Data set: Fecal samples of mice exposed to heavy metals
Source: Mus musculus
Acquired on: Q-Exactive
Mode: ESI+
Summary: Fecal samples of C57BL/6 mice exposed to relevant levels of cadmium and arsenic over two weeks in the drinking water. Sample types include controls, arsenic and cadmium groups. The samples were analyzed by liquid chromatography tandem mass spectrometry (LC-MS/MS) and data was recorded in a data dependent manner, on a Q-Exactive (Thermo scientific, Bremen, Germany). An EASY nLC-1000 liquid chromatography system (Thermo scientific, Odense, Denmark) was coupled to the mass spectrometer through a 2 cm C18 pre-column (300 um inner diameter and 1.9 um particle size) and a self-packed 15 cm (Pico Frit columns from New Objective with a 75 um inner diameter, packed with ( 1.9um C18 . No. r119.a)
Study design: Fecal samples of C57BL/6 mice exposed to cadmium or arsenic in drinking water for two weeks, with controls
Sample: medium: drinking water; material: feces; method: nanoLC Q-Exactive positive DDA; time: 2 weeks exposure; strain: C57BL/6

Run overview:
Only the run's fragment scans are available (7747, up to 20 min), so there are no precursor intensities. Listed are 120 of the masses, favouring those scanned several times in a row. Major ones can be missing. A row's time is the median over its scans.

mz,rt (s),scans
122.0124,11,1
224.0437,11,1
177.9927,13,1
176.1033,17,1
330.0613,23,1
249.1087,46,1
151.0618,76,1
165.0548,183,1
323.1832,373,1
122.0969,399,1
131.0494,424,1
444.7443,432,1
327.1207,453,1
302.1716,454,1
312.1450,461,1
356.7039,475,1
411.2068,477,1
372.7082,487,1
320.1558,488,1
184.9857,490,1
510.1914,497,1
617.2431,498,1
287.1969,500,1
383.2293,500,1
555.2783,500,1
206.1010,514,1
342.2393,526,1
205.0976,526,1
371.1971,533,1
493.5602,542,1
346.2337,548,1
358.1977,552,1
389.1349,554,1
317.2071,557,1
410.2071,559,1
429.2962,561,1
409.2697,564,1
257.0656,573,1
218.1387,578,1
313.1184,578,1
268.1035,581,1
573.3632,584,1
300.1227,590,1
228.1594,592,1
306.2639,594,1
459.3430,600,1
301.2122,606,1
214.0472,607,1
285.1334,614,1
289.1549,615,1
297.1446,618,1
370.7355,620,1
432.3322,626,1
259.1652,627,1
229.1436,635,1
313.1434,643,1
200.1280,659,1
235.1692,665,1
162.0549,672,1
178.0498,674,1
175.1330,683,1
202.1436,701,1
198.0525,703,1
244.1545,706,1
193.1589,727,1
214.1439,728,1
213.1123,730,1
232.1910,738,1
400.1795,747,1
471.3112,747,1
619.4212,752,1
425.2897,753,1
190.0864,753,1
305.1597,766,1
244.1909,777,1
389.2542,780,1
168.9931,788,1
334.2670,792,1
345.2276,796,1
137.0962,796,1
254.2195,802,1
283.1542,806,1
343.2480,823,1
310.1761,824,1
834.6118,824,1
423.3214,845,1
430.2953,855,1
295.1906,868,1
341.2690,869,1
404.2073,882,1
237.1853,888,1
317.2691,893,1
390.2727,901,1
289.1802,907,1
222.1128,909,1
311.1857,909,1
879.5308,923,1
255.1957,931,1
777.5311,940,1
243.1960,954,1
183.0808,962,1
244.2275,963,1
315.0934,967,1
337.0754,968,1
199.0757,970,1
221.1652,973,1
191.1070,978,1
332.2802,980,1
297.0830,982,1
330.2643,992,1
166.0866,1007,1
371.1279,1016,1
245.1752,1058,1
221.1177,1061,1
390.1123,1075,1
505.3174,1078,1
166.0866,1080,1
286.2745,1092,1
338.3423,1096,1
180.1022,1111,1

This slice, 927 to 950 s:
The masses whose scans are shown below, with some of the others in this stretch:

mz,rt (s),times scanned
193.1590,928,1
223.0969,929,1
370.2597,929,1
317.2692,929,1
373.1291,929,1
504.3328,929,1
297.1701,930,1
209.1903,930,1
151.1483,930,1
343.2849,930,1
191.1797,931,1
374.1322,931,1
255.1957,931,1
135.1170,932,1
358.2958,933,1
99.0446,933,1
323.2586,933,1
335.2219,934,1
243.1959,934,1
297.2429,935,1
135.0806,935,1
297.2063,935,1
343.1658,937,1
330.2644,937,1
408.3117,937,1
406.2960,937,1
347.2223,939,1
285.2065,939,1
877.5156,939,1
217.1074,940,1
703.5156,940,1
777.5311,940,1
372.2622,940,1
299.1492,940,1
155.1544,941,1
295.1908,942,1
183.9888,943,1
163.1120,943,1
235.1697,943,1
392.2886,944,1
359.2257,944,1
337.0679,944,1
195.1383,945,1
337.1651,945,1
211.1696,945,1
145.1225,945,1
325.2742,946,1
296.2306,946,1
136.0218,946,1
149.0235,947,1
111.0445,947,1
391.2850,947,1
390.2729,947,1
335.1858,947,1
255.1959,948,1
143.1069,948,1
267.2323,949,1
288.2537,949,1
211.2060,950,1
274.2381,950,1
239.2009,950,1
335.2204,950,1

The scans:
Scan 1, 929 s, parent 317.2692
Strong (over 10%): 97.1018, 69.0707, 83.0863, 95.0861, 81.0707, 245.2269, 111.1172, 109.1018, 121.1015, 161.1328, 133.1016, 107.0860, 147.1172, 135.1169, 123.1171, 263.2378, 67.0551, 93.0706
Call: Likely 9,10-Dihydroxystearic acid, CCCCCCCCC(O)C(O)CCCCCCCC(=O)O or a close isomer (C18H36O4, [M+H]+). Class: Fatty Acyls.
Peak assignments:
263.2378: C18H31O+
245.2269: C18H29+
161.1328: C12H17+
147.1172: C11H15+
135.1169: C10H15+
133.1016: C10H13+
123.1171: C9H15+
121.1015: C9H13+
111.1172: C8H15+
109.1018: C8H13+
107.0860: C8H11+
97.1018: C7H13+
95.0861: C7H11+
93.0706: C7H9+
83.0863: C6H11+
81.0707: C6H9+
69.0707: C5H9+
67.0551: C5H7+

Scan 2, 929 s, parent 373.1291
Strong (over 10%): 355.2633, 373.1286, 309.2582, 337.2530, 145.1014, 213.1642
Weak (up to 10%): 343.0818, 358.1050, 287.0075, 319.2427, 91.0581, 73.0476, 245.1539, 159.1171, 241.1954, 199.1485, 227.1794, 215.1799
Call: Fragments with one fitting formula: 159.1171 C12H15+, 145.1014 C11H13+.

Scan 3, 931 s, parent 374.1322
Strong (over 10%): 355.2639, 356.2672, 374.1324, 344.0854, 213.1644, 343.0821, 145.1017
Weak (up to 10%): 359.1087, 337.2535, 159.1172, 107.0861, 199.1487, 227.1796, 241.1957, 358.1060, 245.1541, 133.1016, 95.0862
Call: Fragments with one fitting formula: 159.1172 C12H15+, 145.1017 C11H13+, 133.1016 C10H13+, 107.0861 C8H11+, 95.0862 C7H11+.

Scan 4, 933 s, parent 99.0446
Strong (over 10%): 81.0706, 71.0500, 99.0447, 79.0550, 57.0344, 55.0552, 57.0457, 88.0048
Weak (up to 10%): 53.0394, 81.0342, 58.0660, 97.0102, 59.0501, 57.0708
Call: Composition C5H7O2+; not identified further.

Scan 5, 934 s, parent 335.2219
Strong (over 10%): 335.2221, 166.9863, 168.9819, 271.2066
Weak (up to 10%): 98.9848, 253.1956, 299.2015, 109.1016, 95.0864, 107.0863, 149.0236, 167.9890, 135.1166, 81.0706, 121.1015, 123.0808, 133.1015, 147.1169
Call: Composition C20H31O4+; not identified further. A better scan would help confirm this.

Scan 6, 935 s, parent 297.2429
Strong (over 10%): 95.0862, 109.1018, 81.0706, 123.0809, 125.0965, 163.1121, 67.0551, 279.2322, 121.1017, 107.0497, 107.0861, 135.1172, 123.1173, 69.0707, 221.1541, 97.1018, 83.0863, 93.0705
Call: A weak lead: FA 18:1;O2, C18H34O4, [M+H-H2O]+.
Peak assignments:
279.2322: C18H31O2+
163.1121: C11H15O+
135.1172: C10H15+
125.0965: C8H13O+
123.1173: C9H15+
123.0809: C8H11O+
121.1017: C9H13+
109.1018: C8H13+
107.0861: C8H11+
107.0497: C7H7O+
97.1018: C7H13+
95.0862: C7H11+
93.0705: C7H9+
83.0863: C6H11+
81.0706: C6H9+
69.0707: C5H9+
67.0551: C5H7+

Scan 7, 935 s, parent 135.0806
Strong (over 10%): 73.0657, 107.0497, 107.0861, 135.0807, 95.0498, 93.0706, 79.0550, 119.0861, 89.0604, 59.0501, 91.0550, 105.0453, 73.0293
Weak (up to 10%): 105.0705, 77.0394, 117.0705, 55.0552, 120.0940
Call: Composition C9H11O+; not identified further.
Peak assignments:
135.0807: precursor
117.0705: C9H9+
107.0861: C8H11+
107.0497: C7H7O+
105.0705: C8H9+
95.0498: C6H7O+
93.0706: C7H9+
91.0550: C7H7+
79.0550: C6H7+
77.0394: C6H5+
59.0501: C3H7O+

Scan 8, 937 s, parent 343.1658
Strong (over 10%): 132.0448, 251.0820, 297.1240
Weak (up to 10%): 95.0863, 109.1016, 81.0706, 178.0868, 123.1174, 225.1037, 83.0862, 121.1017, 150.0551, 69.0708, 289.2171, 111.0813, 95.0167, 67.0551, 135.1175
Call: C19H23N2O4+; most likely C19H22N2O4 as [M+H]+. No structure assigned. Class: Benzene and substituted derivatives.
Peak assignments:
297.1240: C17H17N2O3+
225.1037: C14H13N2O+
178.0868: C10H12NO2+
132.0448: C8H6NO+
123.1174: C9H15+
109.1016: C8H13+
95.0863: C7H11+
81.0706: C6H9+
Chance of each structure for C19H22N2O4 [M+H]+:
7% CCOC(=O)Nc1ccccc1Cc1ccccc1NC(=O)OCC
7% CCOC(=O)Nc1ccc(Cc2ccc(NC(=O)OCC)cc2)cc1
86% not listed

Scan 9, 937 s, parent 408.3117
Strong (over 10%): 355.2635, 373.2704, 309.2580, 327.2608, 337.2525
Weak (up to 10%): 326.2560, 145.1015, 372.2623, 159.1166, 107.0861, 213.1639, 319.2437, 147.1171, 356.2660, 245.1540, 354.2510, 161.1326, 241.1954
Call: [M+NH4]+ of C24H38O4; best candidate, uncertain: 12-Ketolithocholic acid, CC(CCC(=O)O)C1CCC2C3CCC4CC(O)CCC4(C)C3CC(=O)C12C. Class: Steroids and steroid derivatives.
Peak assignments:
355.2635: C24H35O2+
337.2525: C24H33O+
319.2437: C24H31+
309.2580: C23H33+
213.1639: C16H21+
161.1326: C12H17+
159.1166: C12H15+
147.1171: C11H15+
145.1015: C11H13+
107.0861: C8H11+
Chance of each structure for C24H38O4 [M+NH4]+:
54% 12-Ketolithocholic acid, CC(CCC(=O)O)C1CCC2C3CCC4CC(O)CCC4(C)C3CC(=O)C12C
7% 7beta-Hydroxy-12-oxo-5beta-cholan-24-oic Acid, CC(CCC(=O)O)C1CCC2C3C(O)CC4CCCCC4(C)C3CC(=O)C12C
6% 3a,7k-chenodeoxy-cholic-acid, CC(CCC(=O)O)C1CCC2C3C(=O)CC4CC(O)CCC4(C)C3CCC12C
33% not listed

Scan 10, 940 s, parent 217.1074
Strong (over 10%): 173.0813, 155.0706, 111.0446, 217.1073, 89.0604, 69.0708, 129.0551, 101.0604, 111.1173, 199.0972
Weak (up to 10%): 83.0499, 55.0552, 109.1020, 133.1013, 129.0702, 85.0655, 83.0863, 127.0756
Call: [M+H]+ of C10H16O5; best candidate, uncertain: Lactone G (AA-DEG), O=C1CCCCC(=O)OCCOCCO1.
Peak assignments:
217.1073: precursor
199.0972: C10H15O4+
173.0813: C8H13O4+
155.0706: C8H11O3+
129.0551: C6H9O3+
111.1173: C8H15+
111.0446: C6H7O2+
109.1020: C8H13+
101.0604: C5H9O2+
89.0604: C4H9O2+
83.0499: C5H7O+
69.0708: C5H9+
55.0552: C4H7+
Chance of each structure for C10H16O5 [M+H]+:
61% Lactone G (AA-DEG), O=C1CCCCC(=O)OCCOCCO1
39% not listed

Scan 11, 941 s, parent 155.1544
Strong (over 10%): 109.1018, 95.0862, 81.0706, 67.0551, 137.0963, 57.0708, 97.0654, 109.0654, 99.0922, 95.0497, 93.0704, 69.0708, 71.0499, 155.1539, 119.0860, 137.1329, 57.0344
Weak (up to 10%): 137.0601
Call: C9H19N2+; most likely C9H18N2 as [M+H]+. No structure assigned.
Peak assignments:
155.1539: precursor
109.1018: C8H13+
99.0922: C5H11N2+
95.0862: C7H11+
81.0706: C6H9+
69.0708: C5H9+
67.0551: C5H7+
57.0708: C4H9+

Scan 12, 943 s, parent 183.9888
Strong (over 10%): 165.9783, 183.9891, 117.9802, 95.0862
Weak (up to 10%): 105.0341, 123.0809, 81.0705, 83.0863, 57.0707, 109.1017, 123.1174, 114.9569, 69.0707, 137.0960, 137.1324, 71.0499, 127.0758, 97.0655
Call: Ion formula probably C7H6NOS2+.
Peak assignments:
183.9891: precursor
165.9783: C7H4NS2+
105.0341: C7H5O+
Chance of each structure for C7H5NOS2 [M+H]+:
42% 2-hydroxysulfanyl-1,3-benzothiazole, OSc1nc2ccccc2s1
58% not listed

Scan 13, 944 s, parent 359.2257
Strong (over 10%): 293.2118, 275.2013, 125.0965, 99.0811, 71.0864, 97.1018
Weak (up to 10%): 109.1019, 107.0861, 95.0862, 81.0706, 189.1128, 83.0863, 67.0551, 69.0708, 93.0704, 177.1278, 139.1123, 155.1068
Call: Candidate ion formulas, none certain: C19H35O4S+ 0.51. The first would be C19H34O4S as [M+H]+. If C19H35O4S+: assigned ions: 293.2118 C18H29O3+, 275.2013 C18H27O2+, 189.1128 C9H17O4+, 177.1278 C12H17O+, 125.0965 C8H13O+, 109.1019 C8H13+, 107.0861 C8H11+, 99.0811 C6H11O+, 97.1018 C7H13+, 95.0862 C7H11+, 93.0704 C7H9+, 83.0863 C6H11+, 81.0706 C6H9+, 71.0864 C5H11+, 69.0708 C5H9+, 67.0551 C5H7+.

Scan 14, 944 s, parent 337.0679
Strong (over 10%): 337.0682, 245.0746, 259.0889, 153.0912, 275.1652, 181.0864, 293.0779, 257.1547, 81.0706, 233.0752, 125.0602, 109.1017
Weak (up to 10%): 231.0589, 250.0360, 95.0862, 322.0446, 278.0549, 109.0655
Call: Losses from the precursor: CO2 to 293.0779. Fragments with one fitting formula: 125.0602 C7H9O2+, 109.1017 C8H13+, 109.0655 C7H9O+, 95.0862 C7H11+, 81.0706 C6H9+.

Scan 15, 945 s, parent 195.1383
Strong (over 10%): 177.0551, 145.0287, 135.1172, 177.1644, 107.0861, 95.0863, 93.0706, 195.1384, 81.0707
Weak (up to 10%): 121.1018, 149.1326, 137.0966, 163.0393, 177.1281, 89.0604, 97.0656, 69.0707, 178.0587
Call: C12H19O2+; most likely C12H18O2 as [M+H]+. No structure assigned. Some main peaks are unassigned, so the spectrum may be mixed.

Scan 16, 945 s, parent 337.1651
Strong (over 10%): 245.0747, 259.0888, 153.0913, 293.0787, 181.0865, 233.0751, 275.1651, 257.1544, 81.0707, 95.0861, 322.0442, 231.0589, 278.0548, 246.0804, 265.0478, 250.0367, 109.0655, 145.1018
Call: Ion formula probably C18H25O6+. A better scan would help confirm this.

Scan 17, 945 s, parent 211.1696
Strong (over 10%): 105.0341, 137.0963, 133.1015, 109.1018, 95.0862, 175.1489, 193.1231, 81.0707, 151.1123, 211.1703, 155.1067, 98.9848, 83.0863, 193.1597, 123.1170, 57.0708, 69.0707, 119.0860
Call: Composition C13H23O2+; not identified further.
Peak assignments:
211.1703: precursor
193.1597: C13H21O+
175.1489: C13H19+
155.1067: C9H15O2+
151.1123: C10H15O+
137.0963: C9H13O+
133.1015: C10H13+
123.1170: C9H15+
109.1018: C8H13+
95.0862: C7H11+
83.0863: C6H11+
81.0707: C6H9+
69.0707: C5H9+
57.0708: C4H9+

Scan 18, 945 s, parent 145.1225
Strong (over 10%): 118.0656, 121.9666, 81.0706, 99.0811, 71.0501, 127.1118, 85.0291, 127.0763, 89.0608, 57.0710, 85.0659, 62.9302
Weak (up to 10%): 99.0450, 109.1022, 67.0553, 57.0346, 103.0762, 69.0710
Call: C8H17O2+; most likely C8H16O2 as [M+H]+. No structure assigned. Some main peaks are unassigned, so the spectrum may be mixed.

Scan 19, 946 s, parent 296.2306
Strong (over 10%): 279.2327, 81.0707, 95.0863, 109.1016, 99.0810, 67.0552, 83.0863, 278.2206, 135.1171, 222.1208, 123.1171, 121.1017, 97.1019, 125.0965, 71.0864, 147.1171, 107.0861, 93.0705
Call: Ion formula probably C18H31O3+. What was isolated is the M+1 isotope of that ion.

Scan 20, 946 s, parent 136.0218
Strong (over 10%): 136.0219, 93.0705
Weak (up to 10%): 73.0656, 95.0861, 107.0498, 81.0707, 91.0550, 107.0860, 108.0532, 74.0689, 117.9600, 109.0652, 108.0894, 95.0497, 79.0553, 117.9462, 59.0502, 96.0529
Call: Fragments with one fitting formula: 59.0502 C3H7O+.

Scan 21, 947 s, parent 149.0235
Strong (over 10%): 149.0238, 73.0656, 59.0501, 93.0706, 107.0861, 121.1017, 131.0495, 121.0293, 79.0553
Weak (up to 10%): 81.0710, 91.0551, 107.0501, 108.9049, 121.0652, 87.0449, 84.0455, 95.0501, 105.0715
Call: Composition C8H5O3+; not identified further. A better scan would help confirm this.

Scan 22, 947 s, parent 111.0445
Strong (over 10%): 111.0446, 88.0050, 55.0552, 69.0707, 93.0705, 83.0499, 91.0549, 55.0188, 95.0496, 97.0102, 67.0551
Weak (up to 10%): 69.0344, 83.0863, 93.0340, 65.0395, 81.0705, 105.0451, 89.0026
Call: C6H7O2+; most likely C6H6O2 as [M+H]+. No structure assigned.

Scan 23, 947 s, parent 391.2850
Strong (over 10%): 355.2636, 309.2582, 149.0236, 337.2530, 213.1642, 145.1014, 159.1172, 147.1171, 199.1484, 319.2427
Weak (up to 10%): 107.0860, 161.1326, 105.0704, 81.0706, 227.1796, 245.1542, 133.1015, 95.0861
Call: Likely 12-Ketolithocholic acid, CC(CCC(=O)O)C1CCC2C3CCC4CC(O)CCC4(C)C3CC(=O)C12C or a close isomer (C24H38O4, [M+H]+). Class: Steroids and steroid derivatives.
Peak assignments:
355.2636: C24H35O2+
337.2530: C24H33O+
319.2427: C24H31+
309.2582: C23H33+
245.1542: C16H21O2+
227.1796: C17H23+
213.1642: C16H21+
199.1484: C15H19+
161.1326: C12H17+
159.1172: C12H15+
149.0236: C8H5O3+
147.1171: C11H15+
145.1014: C11H13+
133.1015: C10H13+
107.0860: C8H11+
105.0704: C8H9+
95.0861: C7H11+
81.0706: C6H9+
Chance of each structure for C24H38O4 [M+H]+:
28% 12-Ketolithocholic acid, CC(CCC(=O)O)C1CCC2C3CCC4CC(O)CCC4(C)C3CC(=O)C12C
12% 3beta-Hydroxy-11-oxo-5beta-cholan-24-oic Acid, CC(CCC(=O)O)C1CCC2C3CCC4CC(O)CCC4(C)C3C(=O)CC12C
6% 3alpha,7beta-Dihydroxy-5beta-chol-22-en-24-oic Acid, CC(C=CC(=O)O)C1CCC2C3C(O)CC4CC(O)CCC4(C)C3CCC12C
5% 7beta-Hydroxy-12-oxo-5beta-cholan-24-oic Acid, CC(CCC(=O)O)C1CCC2C3C(O)CC4CCCCC4(C)C3CC(=O)C12C
49% not listed

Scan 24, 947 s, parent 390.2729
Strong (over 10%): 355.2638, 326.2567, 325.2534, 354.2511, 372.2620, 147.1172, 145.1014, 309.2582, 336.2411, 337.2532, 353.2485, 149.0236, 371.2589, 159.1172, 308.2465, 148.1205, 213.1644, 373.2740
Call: Composition C24H37O4+; not identified further. What was isolated is the M+1 isotope of that ion.

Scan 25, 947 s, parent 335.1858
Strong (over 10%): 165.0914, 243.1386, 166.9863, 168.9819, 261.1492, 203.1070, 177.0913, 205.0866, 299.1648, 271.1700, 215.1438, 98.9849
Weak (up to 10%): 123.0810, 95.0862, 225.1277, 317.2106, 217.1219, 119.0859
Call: C19H27O5+; most likely C19H26O5 as [M+H]+. No structure assigned. Class: Benzopyrans.
Peak assignments:
299.1648: C19H23O3+
271.1700: C18H23O2+
261.1492: C16H21O3+
243.1386: C16H19O2+
225.1277: C16H17O+
215.1438: C15H19O+
205.0866: C12H13O3+
203.1070: C13H15O2+
177.0913: C11H13O2+
165.0914: C10H13O2+
123.0810: C8H11O+
119.0859: C9H11+
95.0862: C7H11+

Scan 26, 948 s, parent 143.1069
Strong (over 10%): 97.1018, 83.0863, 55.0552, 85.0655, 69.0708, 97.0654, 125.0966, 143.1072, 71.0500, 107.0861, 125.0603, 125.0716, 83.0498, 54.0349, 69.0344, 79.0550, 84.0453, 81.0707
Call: C8H15O2+; most likely C8H14O2 as [M+H]+. No structure assigned.
Peak assignments:
143.1072: precursor
125.0966: C8H13O+
107.0861: C8H11+
97.1018: C7H13+
97.0654: C6H9O+
85.0655: C5H9O+
83.0863: C6H11+
83.0498: C5H7O+
81.0707: C6H9+
79.0550: C6H7+
71.0500: C4H7O+
69.0708: C5H9+
69.0344: C4H5O+
55.0552: C4H7+

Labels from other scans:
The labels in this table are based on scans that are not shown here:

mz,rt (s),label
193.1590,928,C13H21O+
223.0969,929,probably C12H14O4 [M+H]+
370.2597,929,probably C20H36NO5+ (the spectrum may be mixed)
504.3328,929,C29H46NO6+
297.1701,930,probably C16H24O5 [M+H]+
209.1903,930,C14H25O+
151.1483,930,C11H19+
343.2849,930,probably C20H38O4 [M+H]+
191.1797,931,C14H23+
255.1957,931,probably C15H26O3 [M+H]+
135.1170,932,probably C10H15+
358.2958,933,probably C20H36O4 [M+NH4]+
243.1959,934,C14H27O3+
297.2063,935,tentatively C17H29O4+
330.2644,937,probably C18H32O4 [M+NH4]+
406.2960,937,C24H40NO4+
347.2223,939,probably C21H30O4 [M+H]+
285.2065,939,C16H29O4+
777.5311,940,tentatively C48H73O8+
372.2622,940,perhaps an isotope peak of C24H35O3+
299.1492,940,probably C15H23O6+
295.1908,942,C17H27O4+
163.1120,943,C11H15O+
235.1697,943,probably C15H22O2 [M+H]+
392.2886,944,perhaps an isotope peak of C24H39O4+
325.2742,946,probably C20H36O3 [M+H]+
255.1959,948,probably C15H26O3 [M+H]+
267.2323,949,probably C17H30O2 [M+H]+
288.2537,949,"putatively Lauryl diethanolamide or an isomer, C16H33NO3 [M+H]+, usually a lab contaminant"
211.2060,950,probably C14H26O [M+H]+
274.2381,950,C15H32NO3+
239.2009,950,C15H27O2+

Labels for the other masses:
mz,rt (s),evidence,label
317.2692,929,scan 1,"likely 9,10-Dihydroxystearic acid or an isomer, C18H36O4 [M+H]+"
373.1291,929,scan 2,unknown
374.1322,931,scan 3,unknown
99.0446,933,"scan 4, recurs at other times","probably C5H7O2+ (perhaps background, or a peak's tail)"
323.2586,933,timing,probably [M+H-H2O]+ of the molecule that gives 358.2958 (C20H36O4)
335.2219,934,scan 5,probably C20H31O4+
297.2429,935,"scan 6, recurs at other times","tentatively FA 18:1;O2, C18H34O4 [M+H-H2O]+ (perhaps background, or a peak's tail)"
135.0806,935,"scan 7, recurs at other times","C9H11O+ (perhaps background, or a peak's tail)"
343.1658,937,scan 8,probably C19H22N2O4 [M+H]+
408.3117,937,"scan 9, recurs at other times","tentatively 12-Ketolithocholic acid, C24H38O4 [M+NH4]+ (perhaps background, or a peak's tail)"
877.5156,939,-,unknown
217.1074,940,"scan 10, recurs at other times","tentatively Lactone G (AA-DEG), C10H16O5 [M+H]+, usually a lab contaminant (perhaps background, or a peak's tail)"
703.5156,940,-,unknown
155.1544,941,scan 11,probably C9H18N2 [M+H]+
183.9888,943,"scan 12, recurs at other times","tentatively C7H6NOS2+ (perhaps background, or a peak's tail)"
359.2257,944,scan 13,unknown
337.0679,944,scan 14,unknown
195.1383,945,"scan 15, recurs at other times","probably C12H18O2 [M+H]+ (the spectrum may be mixed) (perhaps background, or a peak's tail)"
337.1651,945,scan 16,tentatively C18H25O6+
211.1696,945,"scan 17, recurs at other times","C13H23O2+ (perhaps background, or a peak's tail)"
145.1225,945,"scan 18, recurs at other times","probably C8H16O2 [M+H]+ (the spectrum may be mixed) (perhaps background, or a peak's tail)"
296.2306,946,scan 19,perhaps an isotope peak of C18H31O3+
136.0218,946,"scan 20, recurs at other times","unknown (perhaps background, or a peak's tail)"
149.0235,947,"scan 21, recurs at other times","probably C8H5O3+ (perhaps background, or a peak's tail)"
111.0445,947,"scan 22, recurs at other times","probably C6H6O2 [M+H]+ (perhaps background, or a peak's tail)"
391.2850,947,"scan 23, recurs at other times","likely 12-Ketolithocholic acid or an isomer, C24H38O4 [M+H]+ (perhaps background, or a peak's tail)"
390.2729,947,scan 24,perhaps an isotope peak of C24H37O4+
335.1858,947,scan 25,probably C19H26O5 [M+H]+
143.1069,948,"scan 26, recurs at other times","probably C8H14O2 [M+H]+ (perhaps background, or a peak's tail)"
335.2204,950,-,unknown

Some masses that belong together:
- At 933 s, 2 masses probably come from one molecule, C20H36O4: 358.2958 [M+NH4]+ and 323.2586 [M+H-H2O]+.